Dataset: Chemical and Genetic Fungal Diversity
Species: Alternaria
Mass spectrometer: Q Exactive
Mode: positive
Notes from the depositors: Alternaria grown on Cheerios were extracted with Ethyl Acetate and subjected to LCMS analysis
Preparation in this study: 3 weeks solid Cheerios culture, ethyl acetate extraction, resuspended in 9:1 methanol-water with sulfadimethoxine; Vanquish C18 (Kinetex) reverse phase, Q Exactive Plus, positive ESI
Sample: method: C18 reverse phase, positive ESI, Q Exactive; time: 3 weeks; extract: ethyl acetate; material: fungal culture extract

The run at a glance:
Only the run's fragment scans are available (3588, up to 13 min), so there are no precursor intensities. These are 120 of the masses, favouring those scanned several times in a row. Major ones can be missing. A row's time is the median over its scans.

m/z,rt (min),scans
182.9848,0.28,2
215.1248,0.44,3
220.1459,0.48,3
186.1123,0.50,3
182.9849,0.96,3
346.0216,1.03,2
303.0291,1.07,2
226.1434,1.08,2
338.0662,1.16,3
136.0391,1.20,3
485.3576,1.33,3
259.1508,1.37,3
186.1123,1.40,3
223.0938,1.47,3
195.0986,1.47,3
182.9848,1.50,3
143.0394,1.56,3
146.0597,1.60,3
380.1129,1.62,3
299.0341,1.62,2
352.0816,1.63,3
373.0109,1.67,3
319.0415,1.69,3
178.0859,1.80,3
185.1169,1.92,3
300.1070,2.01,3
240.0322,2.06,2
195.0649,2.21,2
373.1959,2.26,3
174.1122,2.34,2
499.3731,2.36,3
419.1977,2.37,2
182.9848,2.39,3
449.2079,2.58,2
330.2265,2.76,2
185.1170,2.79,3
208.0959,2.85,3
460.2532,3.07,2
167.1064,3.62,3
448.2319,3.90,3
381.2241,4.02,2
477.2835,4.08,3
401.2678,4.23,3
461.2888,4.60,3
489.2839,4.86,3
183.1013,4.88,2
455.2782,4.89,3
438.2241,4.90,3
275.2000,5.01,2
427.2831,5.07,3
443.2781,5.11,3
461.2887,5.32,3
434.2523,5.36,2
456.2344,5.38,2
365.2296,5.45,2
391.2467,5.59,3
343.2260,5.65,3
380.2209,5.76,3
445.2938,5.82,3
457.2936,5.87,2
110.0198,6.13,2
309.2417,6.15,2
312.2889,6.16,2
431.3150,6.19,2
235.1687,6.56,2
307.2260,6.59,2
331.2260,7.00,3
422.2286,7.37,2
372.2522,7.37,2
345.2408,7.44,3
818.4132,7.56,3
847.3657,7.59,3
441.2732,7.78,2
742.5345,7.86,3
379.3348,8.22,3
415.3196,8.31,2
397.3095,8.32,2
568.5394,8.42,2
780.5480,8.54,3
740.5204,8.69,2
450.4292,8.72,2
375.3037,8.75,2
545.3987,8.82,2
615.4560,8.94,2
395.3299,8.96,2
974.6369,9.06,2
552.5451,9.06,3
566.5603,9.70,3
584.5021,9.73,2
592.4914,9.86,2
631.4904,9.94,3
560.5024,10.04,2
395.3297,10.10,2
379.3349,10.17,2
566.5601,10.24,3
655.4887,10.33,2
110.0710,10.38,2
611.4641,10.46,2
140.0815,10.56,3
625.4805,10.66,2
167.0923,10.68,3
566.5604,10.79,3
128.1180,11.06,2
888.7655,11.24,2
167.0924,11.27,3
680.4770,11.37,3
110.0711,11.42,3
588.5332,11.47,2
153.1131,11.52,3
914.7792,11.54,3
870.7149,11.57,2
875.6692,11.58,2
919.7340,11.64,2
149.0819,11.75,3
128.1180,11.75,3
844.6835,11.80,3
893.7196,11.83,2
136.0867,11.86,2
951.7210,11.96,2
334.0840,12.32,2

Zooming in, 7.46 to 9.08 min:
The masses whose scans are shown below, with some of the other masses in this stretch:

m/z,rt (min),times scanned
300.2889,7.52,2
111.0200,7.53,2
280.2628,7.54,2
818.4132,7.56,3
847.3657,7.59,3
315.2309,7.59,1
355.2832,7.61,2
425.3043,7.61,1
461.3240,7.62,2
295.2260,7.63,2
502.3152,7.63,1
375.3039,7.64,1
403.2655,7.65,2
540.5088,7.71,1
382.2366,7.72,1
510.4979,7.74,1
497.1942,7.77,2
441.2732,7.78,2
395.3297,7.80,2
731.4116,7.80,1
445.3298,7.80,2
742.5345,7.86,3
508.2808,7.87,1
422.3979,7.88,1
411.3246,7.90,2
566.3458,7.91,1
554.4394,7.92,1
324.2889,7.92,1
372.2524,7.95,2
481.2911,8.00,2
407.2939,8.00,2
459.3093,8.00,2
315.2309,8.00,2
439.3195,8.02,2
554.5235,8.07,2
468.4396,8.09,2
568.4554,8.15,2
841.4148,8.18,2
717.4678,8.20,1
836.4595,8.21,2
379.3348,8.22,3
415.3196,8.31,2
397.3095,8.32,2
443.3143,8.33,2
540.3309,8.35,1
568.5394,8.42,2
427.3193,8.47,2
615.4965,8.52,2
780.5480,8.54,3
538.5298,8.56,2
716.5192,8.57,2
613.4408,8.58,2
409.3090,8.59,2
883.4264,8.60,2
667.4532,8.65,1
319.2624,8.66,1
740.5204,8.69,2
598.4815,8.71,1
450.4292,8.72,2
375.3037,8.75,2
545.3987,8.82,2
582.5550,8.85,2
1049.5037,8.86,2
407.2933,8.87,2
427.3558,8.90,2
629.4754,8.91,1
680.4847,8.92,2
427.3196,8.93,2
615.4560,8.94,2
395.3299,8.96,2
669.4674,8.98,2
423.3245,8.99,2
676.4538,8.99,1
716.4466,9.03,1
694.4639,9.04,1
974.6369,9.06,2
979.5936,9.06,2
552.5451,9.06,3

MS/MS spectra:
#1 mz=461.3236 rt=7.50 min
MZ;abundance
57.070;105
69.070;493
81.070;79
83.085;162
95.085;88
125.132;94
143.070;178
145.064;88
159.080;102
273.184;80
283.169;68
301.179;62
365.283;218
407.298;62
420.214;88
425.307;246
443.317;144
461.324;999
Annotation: Ion formula C28H45O5+; adduct and structure open.
Peak formulas, by exact mass: 57.070 = C4H9+; 69.070 = C5H9+; 81.070 = C6H9+; 83.085 = C6H11+; 95.085 = C7H11+; 125.132 = C9H17+; 143.070 = C7H11O3+; 145.064 = C10H9O+; 159.080 = C11H11O+; 273.184 = C18H25O2+; 301.179 = C19H25O3+; 365.283 = C26H37O+; 461.324 = precursor

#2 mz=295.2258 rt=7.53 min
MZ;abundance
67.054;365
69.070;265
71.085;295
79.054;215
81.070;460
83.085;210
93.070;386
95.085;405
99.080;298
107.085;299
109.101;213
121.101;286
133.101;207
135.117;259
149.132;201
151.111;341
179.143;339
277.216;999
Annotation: Ion C18H31O3+, likely [M+H]+ of C18H30O3; structure open.
Peak formulas, by exact mass: 67.054 = C5H7+; 69.070 = C5H9+; 71.085 = C5H11+; 79.054 = C6H7+; 81.070 = C6H9+; 83.085 = C6H11+; 93.070 = C7H9+; 95.085 = C7H11+; 99.080 = C6H11O+; 107.085 = C8H11+; 109.101 = C8H13+; 133.101 = C10H13+; 135.117 = C10H15+; 149.132 = C11H17+; 151.111 = C10H15O+; 179.143 = C12H19O+; 277.216 = C18H29O2+ (loss of H2O)

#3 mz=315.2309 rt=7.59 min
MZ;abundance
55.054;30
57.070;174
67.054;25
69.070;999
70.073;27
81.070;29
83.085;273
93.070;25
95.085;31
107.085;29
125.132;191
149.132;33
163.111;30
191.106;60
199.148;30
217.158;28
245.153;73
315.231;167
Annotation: Ion formula C21H31O2+; adduct and structure open.
Peak formulas, by exact mass: 57.070 = C4H9+; 69.070 = C5H9+; 83.085 = C6H11+; 125.132 = C9H17+; 191.106 = C12H15O2+; 245.153 = C16H21O2+ (loss of C5H10); 315.231 = precursor

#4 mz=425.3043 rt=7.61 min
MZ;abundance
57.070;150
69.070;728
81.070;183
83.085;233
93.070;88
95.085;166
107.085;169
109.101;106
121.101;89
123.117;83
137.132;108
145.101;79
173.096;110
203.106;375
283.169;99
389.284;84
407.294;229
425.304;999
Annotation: Ion formula C28H41O3+; adduct and structure open.
Peak formulas, by exact mass: 57.070 = C4H9+; 69.070 = C5H9+; 81.070 = C6H9+; 83.085 = C6H11+; 93.070 = C7H9+; 95.085 = C7H11+; 107.085 = C8H11+; 109.101 = C8H13+; 123.117 = C9H15+; 137.132 = C10H17+; 145.101 = C11H13+; 173.096 = C12H13O+; 203.106 = C13H15O2+; 283.169 = C19H23O2+; 389.284 = C28H37O+ (loss of 2 H2O); 407.294 = C28H39O2+ (loss of H2O); 425.304 = precursor

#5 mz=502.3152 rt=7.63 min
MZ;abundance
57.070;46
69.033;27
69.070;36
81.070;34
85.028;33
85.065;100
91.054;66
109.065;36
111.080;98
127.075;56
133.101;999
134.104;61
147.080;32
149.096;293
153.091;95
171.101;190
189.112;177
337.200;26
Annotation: C29H40O6, [M+NH4]+: CCCc1ccc(C2OC(C(O)CO)C3OC(c4ccc(CCC)cc4)OC(CCC)C3O2)cc1 or an isomer (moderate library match).
Peak formulas, by exact mass: 85.065 = C5H9O+; 91.054 = C7H7+; 109.065 = C7H9O+; 133.101 = C10H13+; 147.080 = C10H11O+; 149.096 = C10H13O+; 153.091 = C9H13O2+; 171.101 = C9H15O3+; 189.112 = C9H17O4+

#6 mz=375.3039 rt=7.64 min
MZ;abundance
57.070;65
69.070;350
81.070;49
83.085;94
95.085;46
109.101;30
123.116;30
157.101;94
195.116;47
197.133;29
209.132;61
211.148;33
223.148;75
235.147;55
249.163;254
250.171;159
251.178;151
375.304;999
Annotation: Ion formula C28H39+; adduct and structure open.
Peak formulas, by exact mass: 57.070 = C4H9+; 69.070 = C5H9+; 81.070 = C6H9+; 83.085 = C6H11+; 95.085 = C7H11+; 109.101 = C8H13+; 123.116 = C9H15+; 157.101 = C12H13+; 195.116 = C15H15+; 197.133 = C15H17+; 209.132 = C16H17+; 211.148 = C16H19+; 223.148 = C17H19+; 235.147 = C18H19+; 249.163 = C19H21+; 250.171 = C19H22+•; 251.178 = C19H23+; 375.304 = precursor

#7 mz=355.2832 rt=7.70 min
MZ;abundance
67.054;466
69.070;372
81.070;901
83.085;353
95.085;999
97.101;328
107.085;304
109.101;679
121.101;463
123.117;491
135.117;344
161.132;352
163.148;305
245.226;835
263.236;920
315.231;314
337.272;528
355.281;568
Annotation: Tentative: MG 18:2 (C21H38O4, [M+H]+).
Peak formulas, by exact mass: 81.070 = C6H9+; 83.085 = C6H11+; 95.085 = C7H11+; 97.101 = C7H13+; 107.085 = C8H11+; 109.101 = C8H13+; 123.117 = C9H15+; 135.117 = C10H15+; 161.132 = C12H17+; 163.148 = C12H19+; 245.226 = C18H29+; 263.236 = C18H31O+ (loss of C3H8O3); 337.272 = C21H37O3+ (loss of H2O); 355.281 = precursor

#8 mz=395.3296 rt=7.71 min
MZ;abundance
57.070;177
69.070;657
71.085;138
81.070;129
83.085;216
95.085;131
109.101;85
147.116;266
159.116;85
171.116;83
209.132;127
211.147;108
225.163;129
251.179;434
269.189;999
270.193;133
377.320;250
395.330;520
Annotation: Ion formula C28H43O+; adduct and structure open.
Peak formulas, by exact mass: 57.070 = C4H9+; 69.070 = C5H9+; 71.085 = C5H11+; 81.070 = C6H9+; 83.085 = C6H11+; 95.085 = C7H11+; 109.101 = C8H13+; 147.116 = C11H15+; 159.116 = C12H15+; 171.116 = C13H15+; 209.132 = C16H17+; 211.147 = C16H19+; 225.163 = C17H21+; 251.179 = C19H23+; 269.189 = C19H25O+; 377.320 = C28H41+ (loss of H2O); 395.330 = precursor

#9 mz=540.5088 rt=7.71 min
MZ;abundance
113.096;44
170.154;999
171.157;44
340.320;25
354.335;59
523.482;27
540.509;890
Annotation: Tentative composition C32H66N3O3+.
Peak formulas, by exact mass: 113.096 = C7H13O+; 170.154 = C10H20NO+; 354.335 = C22H44NO2+; 540.509 = precursor

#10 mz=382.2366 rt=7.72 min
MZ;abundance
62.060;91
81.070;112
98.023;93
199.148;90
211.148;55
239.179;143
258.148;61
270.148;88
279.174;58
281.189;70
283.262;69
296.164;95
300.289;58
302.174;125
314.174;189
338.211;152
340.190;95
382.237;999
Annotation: Ion formula C24H32NO3+; adduct and structure open.
Peak formulas, by exact mass: 62.060 = C2H8NO+; 81.070 = C6H9+; 98.023 = C4H4NO2+; 199.148 = C15H19+; 211.148 = C16H19+; 239.179 = C18H23+; 258.148 = C16H20NO2+; 270.148 = C17H20NO2+; 279.174 = C20H23O+; 281.189 = C20H25O+; 296.164 = C19H22NO2+ (loss of C5H10O); 302.174 = C18H24NO3+ (loss of C6H8); 314.174 = C19H24NO3+ (loss of C5H8); 338.211 = C22H28NO2+ (loss of C2H4O); 340.190 = C21H26NO3+ (loss of C3H6); 382.237 = precursor

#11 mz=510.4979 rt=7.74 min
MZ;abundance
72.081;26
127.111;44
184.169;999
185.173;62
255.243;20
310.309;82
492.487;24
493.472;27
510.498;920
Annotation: Ion C31H64N3O2+, likely [M+H]+ of C31H63N3O2; structure open. Class: Fatty Acyls.
Chance of each structure for C31H63N3O2 [M+H]+: CCCCCCCCCCCCCCCC(=O)NCCCCNCCCNC(=O)CCCCCCC (in silico): 20%; other: 80%
Peak formulas, by exact mass: 127.111 = C8H15O+; 184.169 = C11H22NO+; 310.309 = C20H40NO+; 510.498 = precursor

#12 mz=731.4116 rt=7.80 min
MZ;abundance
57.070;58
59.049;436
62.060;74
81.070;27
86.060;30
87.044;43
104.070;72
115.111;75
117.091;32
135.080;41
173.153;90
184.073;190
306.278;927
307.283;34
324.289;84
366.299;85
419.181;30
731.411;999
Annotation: Small ions: 173.153 C10H21O2+, 115.111 C7H15O+, 104.070 C4H10NO2+, 62.060 C2H8NO+, 59.049 C3H7O+, 57.070 C4H9+.

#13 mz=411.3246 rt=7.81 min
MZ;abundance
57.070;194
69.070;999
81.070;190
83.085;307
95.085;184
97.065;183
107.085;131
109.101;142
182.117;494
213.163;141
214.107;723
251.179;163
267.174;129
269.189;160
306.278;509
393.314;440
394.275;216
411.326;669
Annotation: Ion formula C28H43O2+; adduct and structure open.
Peak formulas, by exact mass: 57.070 = C4H9+; 69.070 = C5H9+; 81.070 = C6H9+; 83.085 = C6H11+; 95.085 = C7H11+; 97.065 = C6H9O+; 107.085 = C8H11+; 109.101 = C8H13+; 213.163 = C16H21+; 251.179 = C19H23+; 267.174 = C19H23O+; 269.189 = C19H25O+; 393.314 = C28H41O+ (loss of H2O); 411.326 = precursor

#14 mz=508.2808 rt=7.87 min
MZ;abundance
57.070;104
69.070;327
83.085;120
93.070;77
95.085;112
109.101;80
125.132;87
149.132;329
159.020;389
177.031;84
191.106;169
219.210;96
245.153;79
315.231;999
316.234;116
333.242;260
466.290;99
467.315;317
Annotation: Small ions: 149.132 C11H17+, 125.132 C9H17+, 109.101 C8H13+, 95.085 C7H11+, 93.070 C7H9+, 83.085 C6H11+, 69.070 C5H9+, 57.070 C4H9+. Formula candidates: C27H43NO6P+, score 0.32.

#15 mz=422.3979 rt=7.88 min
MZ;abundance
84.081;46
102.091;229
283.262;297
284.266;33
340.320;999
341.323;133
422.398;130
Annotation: Ion formula C27H52NO2+; adduct and structure open.
Peak formulas, by exact mass: 84.081 = C5H10N+; 102.091 = C5H12NO+; 283.262 = C18H35O2+; 340.320 = C21H42NO2+ (loss of C6H10); 422.398 = precursor

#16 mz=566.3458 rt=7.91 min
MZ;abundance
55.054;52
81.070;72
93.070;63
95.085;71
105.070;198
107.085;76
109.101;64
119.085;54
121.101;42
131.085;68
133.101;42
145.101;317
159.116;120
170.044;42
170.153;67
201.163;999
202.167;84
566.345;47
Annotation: Tentative composition C34H48NO6+.
Peak formulas, by exact mass: 55.054 = C4H7+; 81.070 = C6H9+; 93.070 = C7H9+; 95.085 = C7H11+; 105.070 = C8H9+; 107.085 = C8H11+; 109.101 = C8H13+; 119.085 = C9H11+; 131.085 = C10H11+; 133.101 = C10H13+; 145.101 = C11H13+; 159.116 = C12H15+; 170.044 = C7H8NO4+; 170.153 = C10H20NO+; 201.163 = C15H21+; 566.345 = precursor

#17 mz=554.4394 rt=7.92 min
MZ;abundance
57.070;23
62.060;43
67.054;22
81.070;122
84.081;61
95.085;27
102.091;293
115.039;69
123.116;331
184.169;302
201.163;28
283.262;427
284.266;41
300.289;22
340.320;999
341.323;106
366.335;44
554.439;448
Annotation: Ion formula C32H60NO6+; adduct and structure open.
Peak formulas, by exact mass: 62.060 = C2H8NO+; 81.070 = C6H9+; 84.081 = C5H10N+; 102.091 = C5H12NO+; 115.039 = C5H7O3+; 123.116 = C9H15+; 184.169 = C11H22NO+; 283.262 = C18H35O2+; 340.320 = C21H42NO2+; 366.335 = C23H44NO2+; 554.439 = precursor

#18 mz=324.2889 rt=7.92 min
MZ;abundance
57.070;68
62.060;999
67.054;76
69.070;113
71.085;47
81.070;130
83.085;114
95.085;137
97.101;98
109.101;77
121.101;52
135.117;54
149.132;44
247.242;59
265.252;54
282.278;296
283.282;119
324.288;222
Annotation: NAE 18:2, C20H37NO2, [M+H]+; N-acylethanolamine by its class-specific fragments.
Peak formulas, by exact mass: 57.070 = C4H9+; 62.060 = C2H8NO+; 67.054 = C5H7+; 69.070 = C5H9+; 71.085 = C5H11+; 81.070 = C6H9+; 83.085 = C6H11+; 95.085 = C7H11+; 97.101 = C7H13+; 109.101 = C8H13+; 135.117 = C10H15+; 149.132 = C11H17+; 247.242 = C18H31+ (loss of C2H7NO2); 265.252 = C18H33O+ (loss of C2H5NO); 282.278 = C18H36NO+ (loss of C2H2O); 324.288 = precursor

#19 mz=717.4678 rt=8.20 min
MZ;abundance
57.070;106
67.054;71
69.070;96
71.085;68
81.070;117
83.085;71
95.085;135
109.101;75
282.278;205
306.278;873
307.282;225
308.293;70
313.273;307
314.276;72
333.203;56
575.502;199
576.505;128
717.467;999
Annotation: Small ions: 109.101 C8H13+, 95.085 C7H11+, 83.085 C6H11+, 81.070 C6H9+, 71.085 C5H11+, 69.070 C5H9+, 67.054 C5H7+, 57.070 C4H9+.

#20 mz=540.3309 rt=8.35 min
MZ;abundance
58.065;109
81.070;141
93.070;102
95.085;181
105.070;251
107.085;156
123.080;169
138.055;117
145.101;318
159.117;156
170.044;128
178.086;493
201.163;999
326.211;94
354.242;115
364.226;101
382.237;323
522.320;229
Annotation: Tentative composition C32H46NO6+.
Peak formulas, by exact mass: 58.065 = C3H8N+; 81.070 = C6H9+; 93.070 = C7H9+; 95.085 = C7H11+; 105.070 = C8H9+; 107.085 = C8H11+; 123.080 = C8H11O+; 138.055 = C7H8NO2+; 145.101 = C11H13+; 159.117 = C12H15+; 170.044 = C7H8NO4+; 178.086 = C10H12NO2+; 201.163 = C15H21+; 326.211 = C21H28NO2+; 354.242 = C23H32NO2+; 364.226 = C24H30NO2+; 382.237 = C24H32NO3+; 522.320 = C32H44NO5+ (loss of H2O)

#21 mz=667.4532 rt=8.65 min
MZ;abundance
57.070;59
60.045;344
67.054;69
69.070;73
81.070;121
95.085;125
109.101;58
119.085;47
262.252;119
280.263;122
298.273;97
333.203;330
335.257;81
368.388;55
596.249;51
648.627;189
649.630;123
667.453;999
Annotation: Small ions: 119.085 C9H11+, 109.101 C8H13+, 95.085 C7H11+, 81.070 C6H9+, 69.070 C5H9+, 67.054 C5H7+, 60.045 C2H6NO+, 57.070 C4H9+.

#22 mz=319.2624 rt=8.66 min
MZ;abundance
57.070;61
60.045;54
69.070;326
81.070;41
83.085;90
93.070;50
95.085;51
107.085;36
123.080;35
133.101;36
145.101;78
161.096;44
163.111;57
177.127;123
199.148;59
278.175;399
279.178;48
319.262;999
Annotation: Ion formula C21H35O2+; adduct and structure open.
Peak formulas, by exact mass: 57.070 = C4H9+; 69.070 = C5H9+; 81.070 = C6H9+; 83.085 = C6H11+; 93.070 = C7H9+; 95.085 = C7H11+; 107.085 = C8H11+; 123.080 = C8H11O+; 133.101 = C10H13+; 145.101 = C11H13+; 161.096 = C11H13O+; 163.111 = C11H15O+; 177.127 = C12H17O+; 319.262 = precursor

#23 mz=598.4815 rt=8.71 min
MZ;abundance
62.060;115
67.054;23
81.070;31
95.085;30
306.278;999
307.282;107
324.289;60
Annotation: Formula candidates: C38H64NO4+, score 0.86. Under C38H64NO4+: assigned product ions: 324.289 C20H38NO2+, 306.278 C20H36NO+.

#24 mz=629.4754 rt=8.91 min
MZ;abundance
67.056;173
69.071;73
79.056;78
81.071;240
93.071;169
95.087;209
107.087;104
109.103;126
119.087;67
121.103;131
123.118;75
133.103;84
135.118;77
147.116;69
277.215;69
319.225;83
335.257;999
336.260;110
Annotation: Ion formula C39H65O6+; adduct and structure open. A better scan would help confirm this.

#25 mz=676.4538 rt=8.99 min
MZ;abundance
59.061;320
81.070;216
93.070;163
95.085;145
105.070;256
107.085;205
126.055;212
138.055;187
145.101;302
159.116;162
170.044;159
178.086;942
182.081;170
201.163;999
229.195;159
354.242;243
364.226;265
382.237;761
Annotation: Small ions: 170.044 C7H8NO4+, 159.116 C12H15+, 145.101 C11H13+, 138.055 C7H8NO2+, 126.055 C6H8NO2+, 107.085 C8H11+, 105.070 C8H9+, 95.085 C7H11+, 93.070 C7H9+, 81.070 C6H9+, 59.061 C2H7N2+.

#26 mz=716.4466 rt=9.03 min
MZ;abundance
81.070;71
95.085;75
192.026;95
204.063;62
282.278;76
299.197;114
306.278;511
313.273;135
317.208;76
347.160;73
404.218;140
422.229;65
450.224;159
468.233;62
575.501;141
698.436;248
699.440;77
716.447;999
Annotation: Mass differences fit H2O to 698.436. Small ions: 95.085 C7H11+, 81.070 C6H9+. Formula candidates: C42H63NNaO7+, score 0.29.

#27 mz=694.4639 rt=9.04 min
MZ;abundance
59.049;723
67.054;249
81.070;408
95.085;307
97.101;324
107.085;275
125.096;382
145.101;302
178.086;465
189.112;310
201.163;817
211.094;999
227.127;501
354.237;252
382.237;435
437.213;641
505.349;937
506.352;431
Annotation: Tentative composition C40H65NNaO7+. Another ion of the same compound would help confirm this.
Peak formulas, by exact mass: 59.049 = C3H7O+; 67.054 = C5H7+; 81.070 = C6H9+; 95.085 = C7H11+; 97.101 = C7H13+; 107.085 = C8H11+; 125.096 = C8H13O+; 145.101 = C11H13+; 178.086 = C10H12NO2+; 189.112 = C9H17O4+; 201.163 = C15H21+; 211.094 = C9H16NaO4+; 227.127 = C12H19O4+; 382.237 = C24H32NO3+; 505.349 = C28H50NaO6+

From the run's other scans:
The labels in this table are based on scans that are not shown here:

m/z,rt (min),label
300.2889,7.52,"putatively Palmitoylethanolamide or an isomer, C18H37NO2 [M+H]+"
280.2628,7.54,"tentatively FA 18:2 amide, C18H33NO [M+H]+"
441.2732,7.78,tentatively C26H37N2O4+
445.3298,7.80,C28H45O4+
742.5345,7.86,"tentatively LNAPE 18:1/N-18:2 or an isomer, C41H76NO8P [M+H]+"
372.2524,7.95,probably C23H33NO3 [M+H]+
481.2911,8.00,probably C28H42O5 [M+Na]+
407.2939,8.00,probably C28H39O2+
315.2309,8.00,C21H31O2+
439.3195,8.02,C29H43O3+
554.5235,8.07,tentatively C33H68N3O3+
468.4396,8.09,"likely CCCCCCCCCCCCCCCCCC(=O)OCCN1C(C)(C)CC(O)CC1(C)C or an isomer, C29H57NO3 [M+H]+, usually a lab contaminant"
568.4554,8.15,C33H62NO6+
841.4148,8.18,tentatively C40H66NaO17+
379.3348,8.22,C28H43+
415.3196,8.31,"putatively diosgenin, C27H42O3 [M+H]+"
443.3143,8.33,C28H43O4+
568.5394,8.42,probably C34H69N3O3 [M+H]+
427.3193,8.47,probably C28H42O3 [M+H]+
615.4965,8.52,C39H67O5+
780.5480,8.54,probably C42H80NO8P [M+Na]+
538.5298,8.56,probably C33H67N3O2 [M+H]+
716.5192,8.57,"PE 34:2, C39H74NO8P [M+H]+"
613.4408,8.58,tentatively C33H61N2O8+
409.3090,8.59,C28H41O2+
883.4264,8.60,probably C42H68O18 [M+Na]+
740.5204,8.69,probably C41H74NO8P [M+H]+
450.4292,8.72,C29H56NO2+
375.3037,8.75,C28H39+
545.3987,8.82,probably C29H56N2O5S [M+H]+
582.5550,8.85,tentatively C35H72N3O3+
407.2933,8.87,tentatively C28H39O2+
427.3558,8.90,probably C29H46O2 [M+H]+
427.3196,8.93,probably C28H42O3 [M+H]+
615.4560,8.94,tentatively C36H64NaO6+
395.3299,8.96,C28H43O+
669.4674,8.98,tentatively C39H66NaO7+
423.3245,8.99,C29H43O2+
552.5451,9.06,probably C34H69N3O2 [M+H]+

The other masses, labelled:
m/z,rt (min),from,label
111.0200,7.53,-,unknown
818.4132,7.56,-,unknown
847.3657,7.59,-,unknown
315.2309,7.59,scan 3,C21H31O2+
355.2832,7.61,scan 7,"tentatively MG 18:2 or an isomer, C21H38O4 [M+H]+"
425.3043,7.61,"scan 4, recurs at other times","C28H41O3+ (perhaps background, or a peak's tail)"
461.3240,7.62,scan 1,C28H45O5+
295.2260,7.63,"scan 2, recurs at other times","probably C18H30O3 [M+H]+ (perhaps background, or a peak's tail)"
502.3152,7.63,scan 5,"tentatively CCCc1ccc(C2OC(C(O)CO)C3OC(c4ccc(CCC)cc4)OC(CCC)C3O2)cc1 or an isomer, C29H40O6 [M+NH4]+"
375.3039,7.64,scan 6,C28H39+
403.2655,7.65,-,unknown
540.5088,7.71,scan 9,tentatively C32H66N3O3+
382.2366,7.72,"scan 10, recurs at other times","C24H32NO3+ (perhaps background, or a peak's tail)"
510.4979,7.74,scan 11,probably C31H63N3O2 [M+H]+
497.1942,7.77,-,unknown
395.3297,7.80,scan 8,C28H43O+
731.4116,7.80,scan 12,unknown
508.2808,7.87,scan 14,unknown
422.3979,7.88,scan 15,C27H52NO2+
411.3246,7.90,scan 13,C28H43O2+
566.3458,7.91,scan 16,tentatively C34H48NO6+
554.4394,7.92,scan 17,C32H60NO6+
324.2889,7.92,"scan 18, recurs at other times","NAE 18:2, C20H37NO2 [M+H]+ (perhaps background, or a peak's tail)"
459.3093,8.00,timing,probably [M+H]+ of the molecule that gives 481.2911 (C28H42O5)
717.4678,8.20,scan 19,unknown
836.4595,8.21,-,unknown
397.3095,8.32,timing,probably [M+H-H2O]+ of the molecule that gives 415.3196 (putatively diosgenin)
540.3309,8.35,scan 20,tentatively C32H46NO6+
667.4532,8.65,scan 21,unknown
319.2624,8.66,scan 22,C21H35O2+
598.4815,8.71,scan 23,unknown
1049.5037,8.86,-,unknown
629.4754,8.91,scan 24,probably C39H65O6+
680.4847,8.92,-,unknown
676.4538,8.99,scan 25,unknown
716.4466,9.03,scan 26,unknown
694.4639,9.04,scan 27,tentatively C40H65NNaO7+
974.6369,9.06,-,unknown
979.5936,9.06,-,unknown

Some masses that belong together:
- At 8.00 min, 2 masses probably come from one molecule, C28H42O5: 481.2911 [M+Na]+ and 459.3093 [M+H]+.
- At 8.31 min, 2 masses probably come from one molecule, putatively diosgenin (C27H42O3): 415.3196 [M+H]+ and 397.3095 [M+H-H2O]+.